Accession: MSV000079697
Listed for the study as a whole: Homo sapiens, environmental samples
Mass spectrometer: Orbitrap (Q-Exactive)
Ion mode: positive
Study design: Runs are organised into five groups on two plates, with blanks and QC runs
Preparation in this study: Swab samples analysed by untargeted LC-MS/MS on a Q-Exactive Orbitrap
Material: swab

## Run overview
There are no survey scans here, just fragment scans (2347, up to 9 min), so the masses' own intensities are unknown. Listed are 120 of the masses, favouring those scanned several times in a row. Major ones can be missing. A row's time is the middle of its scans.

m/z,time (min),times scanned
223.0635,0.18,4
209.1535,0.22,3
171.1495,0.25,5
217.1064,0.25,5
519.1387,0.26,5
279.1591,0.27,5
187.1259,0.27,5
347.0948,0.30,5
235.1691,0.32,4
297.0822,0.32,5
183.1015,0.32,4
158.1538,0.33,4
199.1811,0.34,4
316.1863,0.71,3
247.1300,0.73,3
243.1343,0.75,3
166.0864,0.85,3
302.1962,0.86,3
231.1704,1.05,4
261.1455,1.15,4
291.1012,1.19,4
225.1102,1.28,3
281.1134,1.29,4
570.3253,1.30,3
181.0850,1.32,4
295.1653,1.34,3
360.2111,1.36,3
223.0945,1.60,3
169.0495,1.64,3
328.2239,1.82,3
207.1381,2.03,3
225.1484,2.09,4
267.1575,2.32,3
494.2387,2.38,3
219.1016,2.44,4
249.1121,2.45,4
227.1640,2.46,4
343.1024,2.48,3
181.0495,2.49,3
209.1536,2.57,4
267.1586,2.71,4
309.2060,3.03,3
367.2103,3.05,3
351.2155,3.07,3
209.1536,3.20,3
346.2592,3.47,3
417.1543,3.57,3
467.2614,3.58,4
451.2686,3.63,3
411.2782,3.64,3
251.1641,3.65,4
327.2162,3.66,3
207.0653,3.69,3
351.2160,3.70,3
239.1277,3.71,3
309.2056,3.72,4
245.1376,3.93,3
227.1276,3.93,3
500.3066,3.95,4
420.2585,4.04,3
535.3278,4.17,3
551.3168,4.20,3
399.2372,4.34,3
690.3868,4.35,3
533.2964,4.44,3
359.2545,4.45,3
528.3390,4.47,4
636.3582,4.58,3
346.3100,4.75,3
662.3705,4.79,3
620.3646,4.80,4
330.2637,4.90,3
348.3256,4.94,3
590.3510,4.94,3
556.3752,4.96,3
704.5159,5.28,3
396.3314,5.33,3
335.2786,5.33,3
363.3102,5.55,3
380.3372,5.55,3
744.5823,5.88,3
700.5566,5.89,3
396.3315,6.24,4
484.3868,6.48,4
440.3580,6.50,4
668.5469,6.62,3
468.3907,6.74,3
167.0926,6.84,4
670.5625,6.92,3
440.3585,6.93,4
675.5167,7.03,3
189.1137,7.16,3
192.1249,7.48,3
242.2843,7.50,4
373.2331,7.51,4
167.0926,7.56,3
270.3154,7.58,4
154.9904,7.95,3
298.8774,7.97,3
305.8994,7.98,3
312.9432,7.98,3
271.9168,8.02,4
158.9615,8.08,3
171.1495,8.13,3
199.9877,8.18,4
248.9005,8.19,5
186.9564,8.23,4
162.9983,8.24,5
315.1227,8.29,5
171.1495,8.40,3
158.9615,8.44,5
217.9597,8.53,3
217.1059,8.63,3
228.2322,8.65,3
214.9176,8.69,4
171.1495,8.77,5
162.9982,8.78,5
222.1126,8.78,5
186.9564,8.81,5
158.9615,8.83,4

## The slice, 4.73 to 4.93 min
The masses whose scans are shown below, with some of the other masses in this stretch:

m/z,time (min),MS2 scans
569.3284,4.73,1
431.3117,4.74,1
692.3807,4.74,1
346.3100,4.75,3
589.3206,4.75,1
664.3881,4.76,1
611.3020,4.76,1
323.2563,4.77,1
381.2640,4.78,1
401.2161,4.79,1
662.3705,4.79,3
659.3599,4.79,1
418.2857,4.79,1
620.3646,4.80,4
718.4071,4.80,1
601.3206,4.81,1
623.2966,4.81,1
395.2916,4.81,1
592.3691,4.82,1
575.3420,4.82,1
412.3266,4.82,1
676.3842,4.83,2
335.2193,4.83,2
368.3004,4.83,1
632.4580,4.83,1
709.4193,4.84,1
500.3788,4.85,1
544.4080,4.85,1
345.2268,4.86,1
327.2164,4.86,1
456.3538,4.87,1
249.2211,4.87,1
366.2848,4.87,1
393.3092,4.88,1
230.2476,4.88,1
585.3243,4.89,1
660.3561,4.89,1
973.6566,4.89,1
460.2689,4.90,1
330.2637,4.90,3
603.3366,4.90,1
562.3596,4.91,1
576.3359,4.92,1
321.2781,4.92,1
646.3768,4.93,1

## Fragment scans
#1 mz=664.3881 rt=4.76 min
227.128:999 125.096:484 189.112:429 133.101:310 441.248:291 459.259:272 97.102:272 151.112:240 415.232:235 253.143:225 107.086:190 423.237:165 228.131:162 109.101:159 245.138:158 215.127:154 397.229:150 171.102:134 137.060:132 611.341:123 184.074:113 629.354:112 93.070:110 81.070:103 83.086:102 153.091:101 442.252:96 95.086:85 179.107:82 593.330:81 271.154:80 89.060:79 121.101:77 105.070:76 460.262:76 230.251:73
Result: C32H58NO13+; most likely C32H54O13 as [M+NH4]+. No structure assigned.
Peak formulas, by exact mass: 81.070 C6H9+; 83.086 C6H11+; 89.060 C4H9O2+; 93.070 C7H9+; 95.086 C7H11+; 97.102 C7H13+; 105.070 C8H9+; 107.086 C8H11+; 109.101 C8H13+; 121.101 C9H13+; 125.096 C8H13O+; 133.101 C10H13+; 137.060 C8H9O2+; 151.112 C10H15O+; 153.091 C9H13O2+; 171.102 C9H15O3+; 179.107 C11H15O2+; 189.112 C9H17O4+; 215.127 C11H19O4+; 227.128 C12H19O4+; 245.138 C12H21O5+; 253.143 C14H21O4+; 271.154 C14H23O5+; 415.232 C21H35O8+; 441.248 C23H37O8+; 459.259 C23H39O9+; 611.341 C32H51O11+ loss of 2 H2O + NH3; 629.354 C32H53O12+ loss of H2O + NH3

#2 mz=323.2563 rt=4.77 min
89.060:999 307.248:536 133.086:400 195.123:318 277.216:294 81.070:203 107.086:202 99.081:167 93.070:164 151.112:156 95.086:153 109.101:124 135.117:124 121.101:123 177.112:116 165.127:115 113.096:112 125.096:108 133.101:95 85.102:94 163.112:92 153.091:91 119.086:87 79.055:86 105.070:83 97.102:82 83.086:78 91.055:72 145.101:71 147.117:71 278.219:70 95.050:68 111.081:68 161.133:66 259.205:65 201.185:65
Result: C20H35O3+; most likely C20H34O3 as [M+H]+. No structure assigned.
Peak formulas, by exact mass: 79.055 C6H7+; 81.070 C6H9+; 83.086 C6H11+; 85.102 C6H13+; 91.055 C7H7+; 93.070 C7H9+; 95.050 C6H7O+; 95.086 C7H11+; 97.102 C7H13+; 99.081 C6H11O+; 105.070 C8H9+; 107.086 C8H11+; 109.101 C8H13+; 111.081 C7H11O+; 113.096 C7H13O+; 119.086 C9H11+; 121.101 C9H13+; 125.096 C8H13O+ loss of C12H22O2; 133.101 C10H13+ loss of C10H22O3; 135.117 C10H15+ loss of C10H20O3; 145.101 C11H13+; 147.117 C11H15+ loss of C9H20O3; 151.112 C10H15O+ loss of C10H20O2; 153.091 C9H13O2+ loss of C11H22O; 161.133 C12H17+ loss of C8H18O3; 163.112 C11H15O+ loss of C9H20O2; 165.127 C11H17O+ loss of C9H18O2; 201.185 C12H25O2+ loss of C8H10O; 259.205 C18H27O+; 277.216 C18H29O2+ loss of C2H6O

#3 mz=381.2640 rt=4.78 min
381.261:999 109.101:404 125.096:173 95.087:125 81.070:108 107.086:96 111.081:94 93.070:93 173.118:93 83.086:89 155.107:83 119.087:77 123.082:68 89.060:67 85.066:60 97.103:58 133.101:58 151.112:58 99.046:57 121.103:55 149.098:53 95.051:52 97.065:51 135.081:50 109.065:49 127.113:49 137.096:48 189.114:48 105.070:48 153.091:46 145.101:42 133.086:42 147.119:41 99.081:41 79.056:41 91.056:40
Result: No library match. Formula: undetermined. Low-mass fragments fit 173.118 C9H17O3+, 155.107 C9H15O2+, 145.101 C11H13+, 137.096 C9H13O+, 135.081 C9H11O+, 133.101 C10H13+, 133.086 C6H13O3+, 125.096 C8H13O+, 111.081 C7H11O+, 109.101 C8H13+, 109.065 C7H9O+, 107.086 C8H11+, 105.070 C8H9+, 99.081 C6H11O+, 97.065 C6H9O+, 93.070 C7H9+, 89.060 C4H9O2+, 83.086 C6H11+, 81.070 C6H9+. Possible markers: 89.060 (polyethylene glycol unit).

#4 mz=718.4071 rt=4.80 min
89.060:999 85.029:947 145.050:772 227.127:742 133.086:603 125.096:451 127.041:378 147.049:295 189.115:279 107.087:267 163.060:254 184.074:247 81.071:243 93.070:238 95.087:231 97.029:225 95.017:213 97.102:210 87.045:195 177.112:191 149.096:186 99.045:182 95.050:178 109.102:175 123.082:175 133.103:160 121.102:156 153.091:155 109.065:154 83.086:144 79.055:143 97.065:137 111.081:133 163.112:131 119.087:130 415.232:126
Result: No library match. Formula: undetermined. Low-mass fragments fit 163.112 C11H15O+, 149.096 C10H13O+, 133.086 C6H13O3+, 125.096 C8H13O+, 121.102 C9H13+, 111.081 C7H11O+, 109.102 C8H13+, 109.065 C7H9O+, 97.102 C7H13+, 97.065 C6H9O+, 97.029 C5H5O2+, 95.050 C6H7O+, 93.070 C7H9+, 89.060 C4H9O2+, 87.045 C4H7O2+, 85.029 C4H5O2+, 83.086 C6H11+, 81.071 C6H9+, 79.055 C6H7+. Possible markers: 133.086 (polyethylene glycol unit), 89.060 (polyethylene glycol unit).

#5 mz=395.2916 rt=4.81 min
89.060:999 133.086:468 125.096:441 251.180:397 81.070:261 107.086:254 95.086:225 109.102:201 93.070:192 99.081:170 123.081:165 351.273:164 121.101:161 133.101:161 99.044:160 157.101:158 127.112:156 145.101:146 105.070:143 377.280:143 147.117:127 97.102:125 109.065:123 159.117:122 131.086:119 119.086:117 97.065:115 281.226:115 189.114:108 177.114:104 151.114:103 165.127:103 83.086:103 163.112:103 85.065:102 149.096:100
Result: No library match. Candidate ion formulas, none certain: C20H44O5P+, score 0.15. Low-mass fragments fit 165.127 C11H17O+, 163.112 C11H15O+, 159.117 C12H15+, 157.101 C12H13+, 149.096 C10H13O+, 147.117 C11H15+, 145.101 C11H13+, 133.101 C10H13+, 133.086 C6H13O3+, 131.086 C10H11+, 127.112 C8H15O+, 125.096 C8H13O+, 123.081 C8H11O+, 121.101 C9H13+, 119.086 C9H11+, 109.102 C8H13+, 109.065 C7H9O+, 107.086 C8H11+, 105.070 C8H9+, 99.081 C6H11O+, 99.044 C5H7O2+, 97.102 C7H13+, 97.065 C6H9O+, 95.086 C7H11+, 93.070 C7H9+, 89.060 C4H9O2+, 85.065 C5H9O+, 83.086 C6H11+, 81.070 C6H9+. Possible markers: 133.086 (polyethylene glycol unit), 89.060 (polyethylene glycol unit).

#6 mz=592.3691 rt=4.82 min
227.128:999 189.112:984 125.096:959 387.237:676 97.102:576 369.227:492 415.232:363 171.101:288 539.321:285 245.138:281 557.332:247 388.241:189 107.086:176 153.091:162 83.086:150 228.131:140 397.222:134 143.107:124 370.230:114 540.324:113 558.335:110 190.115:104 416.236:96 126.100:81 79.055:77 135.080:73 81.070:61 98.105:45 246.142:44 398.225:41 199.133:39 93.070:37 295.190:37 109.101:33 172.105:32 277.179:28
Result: C29H54NO11+; most likely C29H50O11 as [M+NH4]+. No structure assigned.
Peak formulas, by exact mass: 79.055 C6H7+; 81.070 C6H9+; 83.086 C6H11+; 97.102 C7H13+; 107.086 C8H11+; 125.096 C8H13O+; 135.080 C9H11O+; 143.107 C8H15O2+; 153.091 C9H13O2+; 171.101 C9H15O3+; 189.112 C9H17O4+; 227.128 C12H19O4+; 245.138 C12H21O5+; 369.227 C20H33O6+; 387.237 C20H35O7+; 415.232 C21H35O8+ loss of C8H19NO3; 539.321 C29H47O9+ loss of 2 H2O + NH3; 557.332 C29H49O10+ loss of H2O + NH3

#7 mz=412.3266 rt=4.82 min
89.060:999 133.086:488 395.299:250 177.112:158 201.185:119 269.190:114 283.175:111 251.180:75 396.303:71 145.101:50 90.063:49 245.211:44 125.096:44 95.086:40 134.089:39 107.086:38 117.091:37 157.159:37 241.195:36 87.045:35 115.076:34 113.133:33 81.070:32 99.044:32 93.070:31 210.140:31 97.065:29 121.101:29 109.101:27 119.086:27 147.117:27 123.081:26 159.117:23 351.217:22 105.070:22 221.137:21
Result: C20H46NO7+; most likely C20H42O7 as [M+NH4]+. No structure assigned. Likely class: Organooxygen compounds.
Ranked candidates for C20H42O7 [M+NH4]+: CCCCCCCCOCCOCCOCCOCCOCCOCCO, p=0.38; CCCCC(CC)COCCOCCOCCOCCOCCOCCO, p=0.04; none of these, p=0.58
Peak formulas, by exact mass: 89.060 C4H9O2+; 125.096 C8H13O+; 133.086 C6H13O3+; 145.101 C11H13+; 177.112 C8H17O4+; 201.185 C12H25O2+; 283.175 C12H27O7+ loss of C8H19N; 395.299 C20H43O7+ loss of NH3

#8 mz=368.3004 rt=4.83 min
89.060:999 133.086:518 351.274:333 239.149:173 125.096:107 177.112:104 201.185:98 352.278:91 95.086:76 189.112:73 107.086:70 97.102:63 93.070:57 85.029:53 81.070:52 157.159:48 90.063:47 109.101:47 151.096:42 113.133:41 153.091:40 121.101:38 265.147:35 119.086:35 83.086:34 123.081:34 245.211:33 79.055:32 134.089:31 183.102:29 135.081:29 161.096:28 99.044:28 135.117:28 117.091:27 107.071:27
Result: [M+NH4]+ of C18H38O6; a weak lead is 3,6,9,12,15-Pentaoxatricosan-1-ol, CCCCCCCCOCCOCCOCCOCCOCCO or something close to it. Likely class: Organooxygen compounds.
Ranked candidates for C18H38O6 [M+NH4]+: 3,6,9,12,15-Pentaoxatricosan-1-ol, CCCCCCCCOCCOCCOCCOCCOCCO, p=0.36; none of these, p=0.64
Peak formulas, by exact mass: 81.070 C6H9+; 85.029 C4H5O2+; 89.060 C4H9O2+; 93.070 C7H9+; 95.086 C7H11+; 97.102 C7H13+; 107.086 C8H11+; 109.101 C8H13+; 113.133 C8H17+; 125.096 C8H13O+; 133.086 C6H13O3+; 151.096 C6H15O4+; 153.091 C9H13O2+; 157.159 C10H21O+; 177.112 C8H17O4+; 189.112 C9H17O4+; 201.185 C12H25O2+; 239.149 C10H23O6+ loss of C8H19N; 351.274 C18H39O6+ loss of NH3

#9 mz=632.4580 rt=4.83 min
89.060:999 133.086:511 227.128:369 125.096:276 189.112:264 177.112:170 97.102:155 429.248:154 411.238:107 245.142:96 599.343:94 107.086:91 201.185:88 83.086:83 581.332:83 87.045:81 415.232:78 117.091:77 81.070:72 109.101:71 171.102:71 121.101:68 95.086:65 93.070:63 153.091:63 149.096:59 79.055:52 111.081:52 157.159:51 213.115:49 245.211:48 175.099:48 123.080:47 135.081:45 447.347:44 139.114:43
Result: [M+NH4]+ of C30H62O12; a weak lead is CCCCCCCCOCCOCCOCCOCCOCCOCCOCCOCCOCCOCCOCCO or something close to it. Likely class: Organooxygen compounds.
Ranked candidates for C30H62O12 [M+NH4]+: CCCCCCCCOCCOCCOCCOCCOCCOCCOCCOCCOCCOCCOCCO, p=0.37; none of these, p=0.63
Peak formulas, by exact mass: 79.055 C6H7+; 81.070 C6H9+; 83.086 C6H11+; 87.045 C4H7O2+; 89.060 C4H9O2+; 93.070 C7H9+; 95.086 C7H11+; 97.102 C7H13+; 107.086 C8H11+; 109.101 C8H13+; 111.081 C7H11O+; 117.091 C6H13O2+; 121.101 C9H13+; 123.080 C8H11O+; 125.096 C8H13O+; 133.086 C6H13O3+; 135.081 C9H11O+; 149.096 C10H13O+; 153.091 C9H13O2+; 157.159 C10H21O+; 171.102 C9H15O3+; 177.112 C8H17O4+; 189.112 C9H17O4+; 201.185 C12H25O2+; 227.128 C12H19O4+; 245.211 C14H29O3+

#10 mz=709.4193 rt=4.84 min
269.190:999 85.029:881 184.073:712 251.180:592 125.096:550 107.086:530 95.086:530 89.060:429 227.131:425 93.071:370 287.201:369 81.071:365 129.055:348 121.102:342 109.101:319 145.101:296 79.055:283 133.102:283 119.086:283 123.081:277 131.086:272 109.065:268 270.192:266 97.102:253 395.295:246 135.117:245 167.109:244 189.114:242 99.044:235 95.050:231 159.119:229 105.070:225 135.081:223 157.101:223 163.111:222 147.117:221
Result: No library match. Formula: undetermined. Low-mass fragments fit 157.101 C12H13+, 147.117 C11H15+, 145.101 C11H13+, 135.117 C10H15+, 135.081 C9H11O+, 133.102 C10H13+, 131.086 C10H11+, 129.055 C6H9O3+, 125.096 C8H13O+, 123.081 C8H11O+, 121.102 C9H13+, 119.086 C9H11+, 109.101 C8H13+, 109.065 C7H9O+, 107.086 C8H11+, 105.070 C8H9+, 99.044 C5H7O2+, 97.102 C7H13+, 95.086 C7H11+, 95.050 C6H7O+, 89.060 C4H9O2+, 85.029 C4H5O2+, 81.071 C6H9+, 79.055 C6H7+. Possible markers: 89.060 (polyethylene glycol unit).

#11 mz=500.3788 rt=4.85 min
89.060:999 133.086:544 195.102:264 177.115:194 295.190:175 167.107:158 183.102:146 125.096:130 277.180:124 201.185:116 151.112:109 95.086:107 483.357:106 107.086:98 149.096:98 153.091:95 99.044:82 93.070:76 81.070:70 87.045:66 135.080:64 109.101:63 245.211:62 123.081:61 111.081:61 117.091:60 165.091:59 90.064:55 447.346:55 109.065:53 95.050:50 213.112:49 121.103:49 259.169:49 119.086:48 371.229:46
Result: C24H54NO9+; most likely C24H50O9 as [M+NH4]+. No structure assigned. Likely class: Organooxygen compounds.
Ranked candidates for C24H50O9 [M+NH4]+: CCCCCCCCOCCOCCOCCOCCOCCOCCOCCOCCO, p=0.37; none of these, p=0.63
Peak formulas, by exact mass: 81.070 C6H9+; 87.045 C4H7O2+; 89.060 C4H9O2+; 93.070 C7H9+; 95.050 C6H7O+; 95.086 C7H11+; 99.044 C5H7O2+; 107.086 C8H11+; 109.065 C7H9O+; 109.101 C8H13+; 111.081 C7H11O+; 117.091 C6H13O2+; 119.086 C9H11+; 123.081 C8H11O+; 125.096 C8H13O+; 133.086 C6H13O3+; 135.080 C9H11O+; 149.096 C10H13O+; 151.112 C10H15O+; 153.091 C9H13O2+; 165.091 C10H13O2+; 167.107 C10H15O2+; 177.115 C11H15NO+•; 183.102 C10H15O3+; 195.102 C11H15O3+; 201.185 C12H25O2+; 213.112 C11H17O4+; 245.211 C14H29O3+; 259.169 C17H23O2+; 371.229 C16H35O9+ loss of C8H19N

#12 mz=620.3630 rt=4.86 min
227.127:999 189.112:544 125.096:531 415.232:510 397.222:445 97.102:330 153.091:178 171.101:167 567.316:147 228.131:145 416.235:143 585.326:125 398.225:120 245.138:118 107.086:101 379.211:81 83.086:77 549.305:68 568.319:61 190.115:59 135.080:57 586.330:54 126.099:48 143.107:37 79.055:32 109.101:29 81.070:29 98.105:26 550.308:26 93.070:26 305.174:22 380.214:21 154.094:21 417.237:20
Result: Best ion formula, uncertain: C30H54NO12+.
Peak formulas, by exact mass: 83.086 C6H11+; 97.102 C7H13+; 107.086 C8H11+; 125.096 C8H13O+; 135.080 C9H11O+; 153.091 C9H13O2+; 171.101 C9H15O3+; 189.112 C9H17O4+; 227.127 C12H19O4+; 245.138 C12H21O5+; 397.222 C21H33O7+; 415.232 C21H35O8+; 549.305 C30H45O9+; 567.316 C30H47O10+ loss of 2 H2O + NH3; 585.326 C30H49O11+ loss of H2O + NH3

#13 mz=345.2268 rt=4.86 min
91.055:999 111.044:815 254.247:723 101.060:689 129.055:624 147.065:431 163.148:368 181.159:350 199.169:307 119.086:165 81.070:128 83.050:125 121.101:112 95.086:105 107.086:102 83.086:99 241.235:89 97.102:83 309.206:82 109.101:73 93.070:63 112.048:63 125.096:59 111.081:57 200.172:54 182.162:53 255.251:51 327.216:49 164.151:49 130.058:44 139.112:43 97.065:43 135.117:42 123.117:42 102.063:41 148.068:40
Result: C18H33O6+; most likely C18H32O6 as [M+H]+. No structure assigned.
Ranked candidates for C18H32O6 [M+H]+: O=C(O)CCCCCCCCCCCOC(=O)CCCCC(=O)O (in silico), p=0.12; none of these, p=0.88
Peak formulas, by exact mass: 81.070 C6H9+; 83.050 C5H7O+; 83.086 C6H11+; 91.055 C7H7+; 93.070 C7H9+; 95.086 C7H11+; 97.065 C6H9O+; 97.102 C7H13+; 101.060 C5H9O2+; 107.086 C8H11+; 109.101 C8H13+; 111.044 C6H7O2+; 111.081 C7H11O+; 119.086 C9H11+; 121.101 C9H13+; 123.117 C9H15+; 125.096 C8H13O+; 129.055 C6H9O3+; 135.117 C10H15+; 139.112 C9H15O+; 147.065 C6H11O4+ loss of C12H22O2; 163.148 C12H19+ loss of C6H14O6; 181.159 C12H21O+ loss of C6H12O5; 199.169 C12H23O2+ loss of C6H10O4; 309.206 C18H29O4+ loss of 2 H2O; 327.216 C18H31O5+ loss of H2O

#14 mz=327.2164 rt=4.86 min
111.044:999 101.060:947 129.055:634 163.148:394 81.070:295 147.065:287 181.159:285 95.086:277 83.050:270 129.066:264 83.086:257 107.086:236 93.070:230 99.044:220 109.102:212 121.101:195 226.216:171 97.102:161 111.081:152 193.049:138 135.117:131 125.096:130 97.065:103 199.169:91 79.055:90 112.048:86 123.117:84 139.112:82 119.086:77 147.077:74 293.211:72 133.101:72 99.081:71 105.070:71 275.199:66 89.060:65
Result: Elutes with scan 13, and the two masses fit one molecule, C18H32O6, as [M+H]+ there and [M+H-H2O]+ here. That would make the ion C18H31O5+.
Peak formulas, by exact mass: 79.055 C6H7+; 81.070 C6H9+; 83.050 C5H7O+; 83.086 C6H11+; 93.070 C7H9+; 95.086 C7H11+; 97.065 C6H9O+; 97.102 C7H13+; 99.044 C5H7O2+; 99.081 C6H11O+; 101.060 C5H9O2+; 105.070 C8H9+; 107.086 C8H11+; 109.102 C8H13+; 111.044 C6H7O2+; 111.081 C7H11O+; 119.086 C9H11+; 121.101 C9H13+; 123.117 C9H15+; 125.096 C8H13O+; 129.055 C6H9O3+ loss of C12H22O2; 133.101 C10H13+ loss of C8H18O5; 135.117 C10H15+ loss of C8H16O5; 139.112 C9H15O+ loss of C9H16O4; 147.065 C6H11O4+ loss of C12H20O; 163.148 C12H19+ loss of C6H12O5; 181.159 C12H21O+ loss of C6H10O4; 199.169 C12H23O2+ loss of C6H8O3

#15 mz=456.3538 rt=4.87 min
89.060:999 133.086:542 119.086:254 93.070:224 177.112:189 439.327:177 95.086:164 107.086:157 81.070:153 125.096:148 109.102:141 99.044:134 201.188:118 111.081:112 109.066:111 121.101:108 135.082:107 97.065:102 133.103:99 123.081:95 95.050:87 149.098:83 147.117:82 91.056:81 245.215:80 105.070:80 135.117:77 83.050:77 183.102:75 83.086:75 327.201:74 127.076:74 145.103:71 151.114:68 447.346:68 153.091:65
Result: C22H50NO8+; most likely C22H46O8 as [M+NH4]+. No structure assigned. Likely class: Organooxygen compounds.
Ranked candidates for C22H46O8 [M+NH4]+: CCCCCCCCOCCOCCOCCOCCOCCOCCOCCO, p=0.28; CCCCC(CC)COCCOCCOCCOCCOCCOCCOCCO, p=0.03; none of these, p=0.69
Peak formulas, by exact mass: 81.070 C6H9+; 83.050 C5H7O+; 83.086 C6H11+; 89.060 C4H9O2+; 93.070 C7H9+; 95.050 C6H7O+; 95.086 C7H11+; 97.065 C6H9O+; 99.044 C5H7O2+; 105.070 C8H9+; 107.086 C8H11+; 109.102 C8H13+; 111.081 C7H11O+; 119.086 C9H11+; 121.101 C9H13+; 123.081 C8H11O+; 125.096 C8H13O+; 127.076 C7H11O2+; 133.086 C6H13O3+; 135.117 C10H15+; 147.117 C11H15+; 153.091 C9H13O2+; 177.112 C8H17O4+; 183.102 C10H15O3+; 327.201 C14H31O8+ loss of C8H19N; 439.327 C22H47O8+ loss of NH3

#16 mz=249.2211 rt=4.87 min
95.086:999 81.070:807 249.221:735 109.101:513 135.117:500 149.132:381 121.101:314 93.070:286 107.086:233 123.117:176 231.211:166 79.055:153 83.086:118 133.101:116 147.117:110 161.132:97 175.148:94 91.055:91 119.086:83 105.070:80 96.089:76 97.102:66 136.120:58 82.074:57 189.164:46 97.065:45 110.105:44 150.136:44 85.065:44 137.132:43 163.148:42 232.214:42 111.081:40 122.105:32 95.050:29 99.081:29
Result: Ion formula C17H29O+; adduct and structure open.
Peak formulas, by exact mass: 79.055 C6H7+ loss of C11H22O; 81.070 C6H9+ loss of C11H20O; 83.086 C6H11+ loss of C11H18O; 85.065 C5H9O+ loss of C12H20; 91.055 C7H7+ loss of C10H22O; 93.070 C7H9+ loss of C10H20O; 95.086 C7H11+ loss of C10H18O; 97.065 C6H9O+ loss of C11H20; 97.102 C7H13+ loss of C10H16O; 105.070 C8H9+ loss of C9H20O; 107.086 C8H11+ loss of C9H18O; 109.101 C8H13+ loss of C9H16O; 119.086 C9H11+ loss of C8H18O; 121.101 C9H13+ loss of C8H16O; 123.117 C9H15+ loss of C8H14O; 133.101 C10H13+ loss of C7H16O; 135.117 C10H15+ loss of C7H14O; 137.132 C10H17+ loss of C7H12O; 147.117 C11H15+ loss of C6H14O; 149.132 C11H17+ loss of C6H12O; 161.132 C12H17+ loss of C5H12O; 163.148 C12H19+ loss of C5H10O; 175.148 C13H19+ loss of C4H10O; 189.164 C14H21+ loss of C3H8O; 231.211 C17H27+ loss of H2O; 249.221 C17H29O+ precursor

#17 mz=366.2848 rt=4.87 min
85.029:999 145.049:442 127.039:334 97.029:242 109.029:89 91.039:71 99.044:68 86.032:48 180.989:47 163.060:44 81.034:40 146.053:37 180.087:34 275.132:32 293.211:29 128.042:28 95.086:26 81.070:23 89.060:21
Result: [M+NH4]+ of C18H36O6; a weak lead is Lauryl glucoside, CCCCCCCCCCCCOC1OC(CO)C(O)C(O)C1O or something close to it.
Ranked candidates for C18H36O6 [M+NH4]+: Lauryl glucoside, CCCCCCCCCCCCOC1OC(CO)C(O)C(O)C1O, p=0.34; 2-dodecan-2-yloxy-6-(hydroxymethyl)oxane-3,4,5-triol, CCCCCCCCCCC(C)OC1OC(CO)C(O)C(O)C1O, p=0.04; none of these, p=0.62
Peak formulas, by exact mass: 81.034 C5H5O+; 85.029 C4H5O2+; 91.039 C3H7O3+; 97.029 C5H5O2+; 99.044 C5H7O2+; 109.029 C6H5O2+; 127.039 C6H7O3+; 145.049 C6H9O4+; 163.060 C6H11O5+

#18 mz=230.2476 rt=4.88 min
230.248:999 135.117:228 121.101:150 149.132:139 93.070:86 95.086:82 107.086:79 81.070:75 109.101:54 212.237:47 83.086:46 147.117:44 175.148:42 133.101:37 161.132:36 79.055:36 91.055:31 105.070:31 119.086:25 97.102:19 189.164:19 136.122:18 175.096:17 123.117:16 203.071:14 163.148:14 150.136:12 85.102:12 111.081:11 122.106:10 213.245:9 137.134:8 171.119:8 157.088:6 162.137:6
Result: Best ion formula, uncertain: C14H32NO+.

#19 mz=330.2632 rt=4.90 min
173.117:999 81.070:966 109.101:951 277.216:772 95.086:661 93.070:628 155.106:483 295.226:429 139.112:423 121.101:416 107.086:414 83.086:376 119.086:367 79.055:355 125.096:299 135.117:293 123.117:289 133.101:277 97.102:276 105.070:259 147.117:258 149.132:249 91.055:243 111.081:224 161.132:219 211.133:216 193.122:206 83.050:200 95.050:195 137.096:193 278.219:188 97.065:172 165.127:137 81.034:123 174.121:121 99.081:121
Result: C18H36NO4+; most likely C18H32O4 as [M+NH4]+. No structure assigned.
Peak formulas, by exact mass: 79.055 C6H7+; 81.034 C5H5O+; 81.070 C6H9+; 83.050 C5H7O+; 83.086 C6H11+; 91.055 C7H7+; 93.070 C7H9+; 95.050 C6H7O+; 95.086 C7H11+; 97.065 C6H9O+; 97.102 C7H13+; 99.081 C6H11O+; 105.070 C8H9+; 107.086 C8H11+; 109.101 C8H13+; 111.081 C7H11O+; 119.086 C9H11+; 121.101 C9H13+; 123.117 C9H15+; 125.096 C8H13O+; 133.101 C10H13+; 135.117 C10H15+; 137.096 C9H13O+; 139.112 C9H15O+ loss of C9H21NO3; 147.117 C11H15+; 149.132 C11H17+; 155.106 C9H15O2+ loss of C9H21NO2; 161.132 C12H17+; 165.127 C11H17O+; 173.117 C9H17O3+ loss of C9H19NO; 277.216 C18H29O2+ loss of 2 H2O + NH3; 295.226 C18H31O3+ loss of H2O + NH3

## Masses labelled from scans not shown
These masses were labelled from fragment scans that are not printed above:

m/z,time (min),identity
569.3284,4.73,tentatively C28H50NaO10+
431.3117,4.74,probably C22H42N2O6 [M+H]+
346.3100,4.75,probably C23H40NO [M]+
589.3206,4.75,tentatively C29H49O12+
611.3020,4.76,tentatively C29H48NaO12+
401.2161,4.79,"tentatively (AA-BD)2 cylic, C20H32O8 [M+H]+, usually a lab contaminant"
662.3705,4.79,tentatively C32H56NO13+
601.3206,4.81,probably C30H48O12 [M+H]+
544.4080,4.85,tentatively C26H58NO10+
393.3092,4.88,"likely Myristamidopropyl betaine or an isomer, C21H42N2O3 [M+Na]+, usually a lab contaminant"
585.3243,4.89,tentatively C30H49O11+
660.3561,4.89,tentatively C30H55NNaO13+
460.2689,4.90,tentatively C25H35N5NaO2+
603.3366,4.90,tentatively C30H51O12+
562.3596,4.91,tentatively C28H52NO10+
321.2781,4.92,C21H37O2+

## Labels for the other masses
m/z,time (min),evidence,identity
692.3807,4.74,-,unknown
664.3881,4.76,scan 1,probably C32H54O13 [M+NH4]+
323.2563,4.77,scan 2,probably C20H34O3 [M+H]+
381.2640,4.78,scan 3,unknown
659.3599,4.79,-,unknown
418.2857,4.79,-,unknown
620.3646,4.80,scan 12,tentatively C30H54NO12+
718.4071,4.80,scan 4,unknown
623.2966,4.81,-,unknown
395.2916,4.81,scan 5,unknown
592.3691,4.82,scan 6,probably C29H50O11 [M+NH4]+
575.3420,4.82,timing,probably [M+H]+ of the molecule that gives 592.3691 (C29H50O11)
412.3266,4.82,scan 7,"probably C20H42O7 [M+NH4]+, in a PEG-type series, so probably a contaminant"
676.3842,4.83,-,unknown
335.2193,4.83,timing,probably [M+Na]+ of the molecule that gives 330.2637 (C18H32O4)
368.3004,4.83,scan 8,"tentatively 3,6,9,12,15-Pentaoxatricosan-1-ol or an isomer, C18H38O6 [M+NH4]+, usually a lab contaminant"
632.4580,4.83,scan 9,"tentatively CCCCCCCCOCCOCCOCCOCCOCCOCCOCCOCCOCCOCCOCCO or an isomer, C30H62O12 [M+NH4]+, usually a lab contaminant"
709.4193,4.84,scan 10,unknown
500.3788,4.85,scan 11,"probably C24H50O9 [M+NH4]+, in a PEG-type series, so probably a contaminant"
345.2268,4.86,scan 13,probably C18H32O6 [M+H]+
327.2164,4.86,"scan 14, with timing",probably [M+H-H2O]+ of the molecule that gives 345.2268 (C18H32O6)
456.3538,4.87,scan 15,"probably C22H46O8 [M+NH4]+, in a PEG-type series, so probably a contaminant"
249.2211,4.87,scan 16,C17H29O+
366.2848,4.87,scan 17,"tentatively Lauryl glucoside or an isomer, C18H36O6 [M+NH4]+, usually a lab contaminant"
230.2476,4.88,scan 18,tentatively C14H32NO+
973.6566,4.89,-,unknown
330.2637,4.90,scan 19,probably C18H32O4 [M+NH4]+
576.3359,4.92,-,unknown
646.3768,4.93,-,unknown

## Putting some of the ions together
- At 4.82 min, 2 masses probably come from one molecule, C29H50O11: 592.3691 [M+NH4]+ and 575.3420 [M+H]+.
- At 4.86 min, 2 masses probably come from one molecule, C18H32O6: 345.2268 [M+H]+ and 327.2164 [M+H-H2O]+.
- At 4.90 min, 2 masses probably come from one molecule, C18H32O4: 330.2637 [M+NH4]+ and 335.2193 [M+Na]+.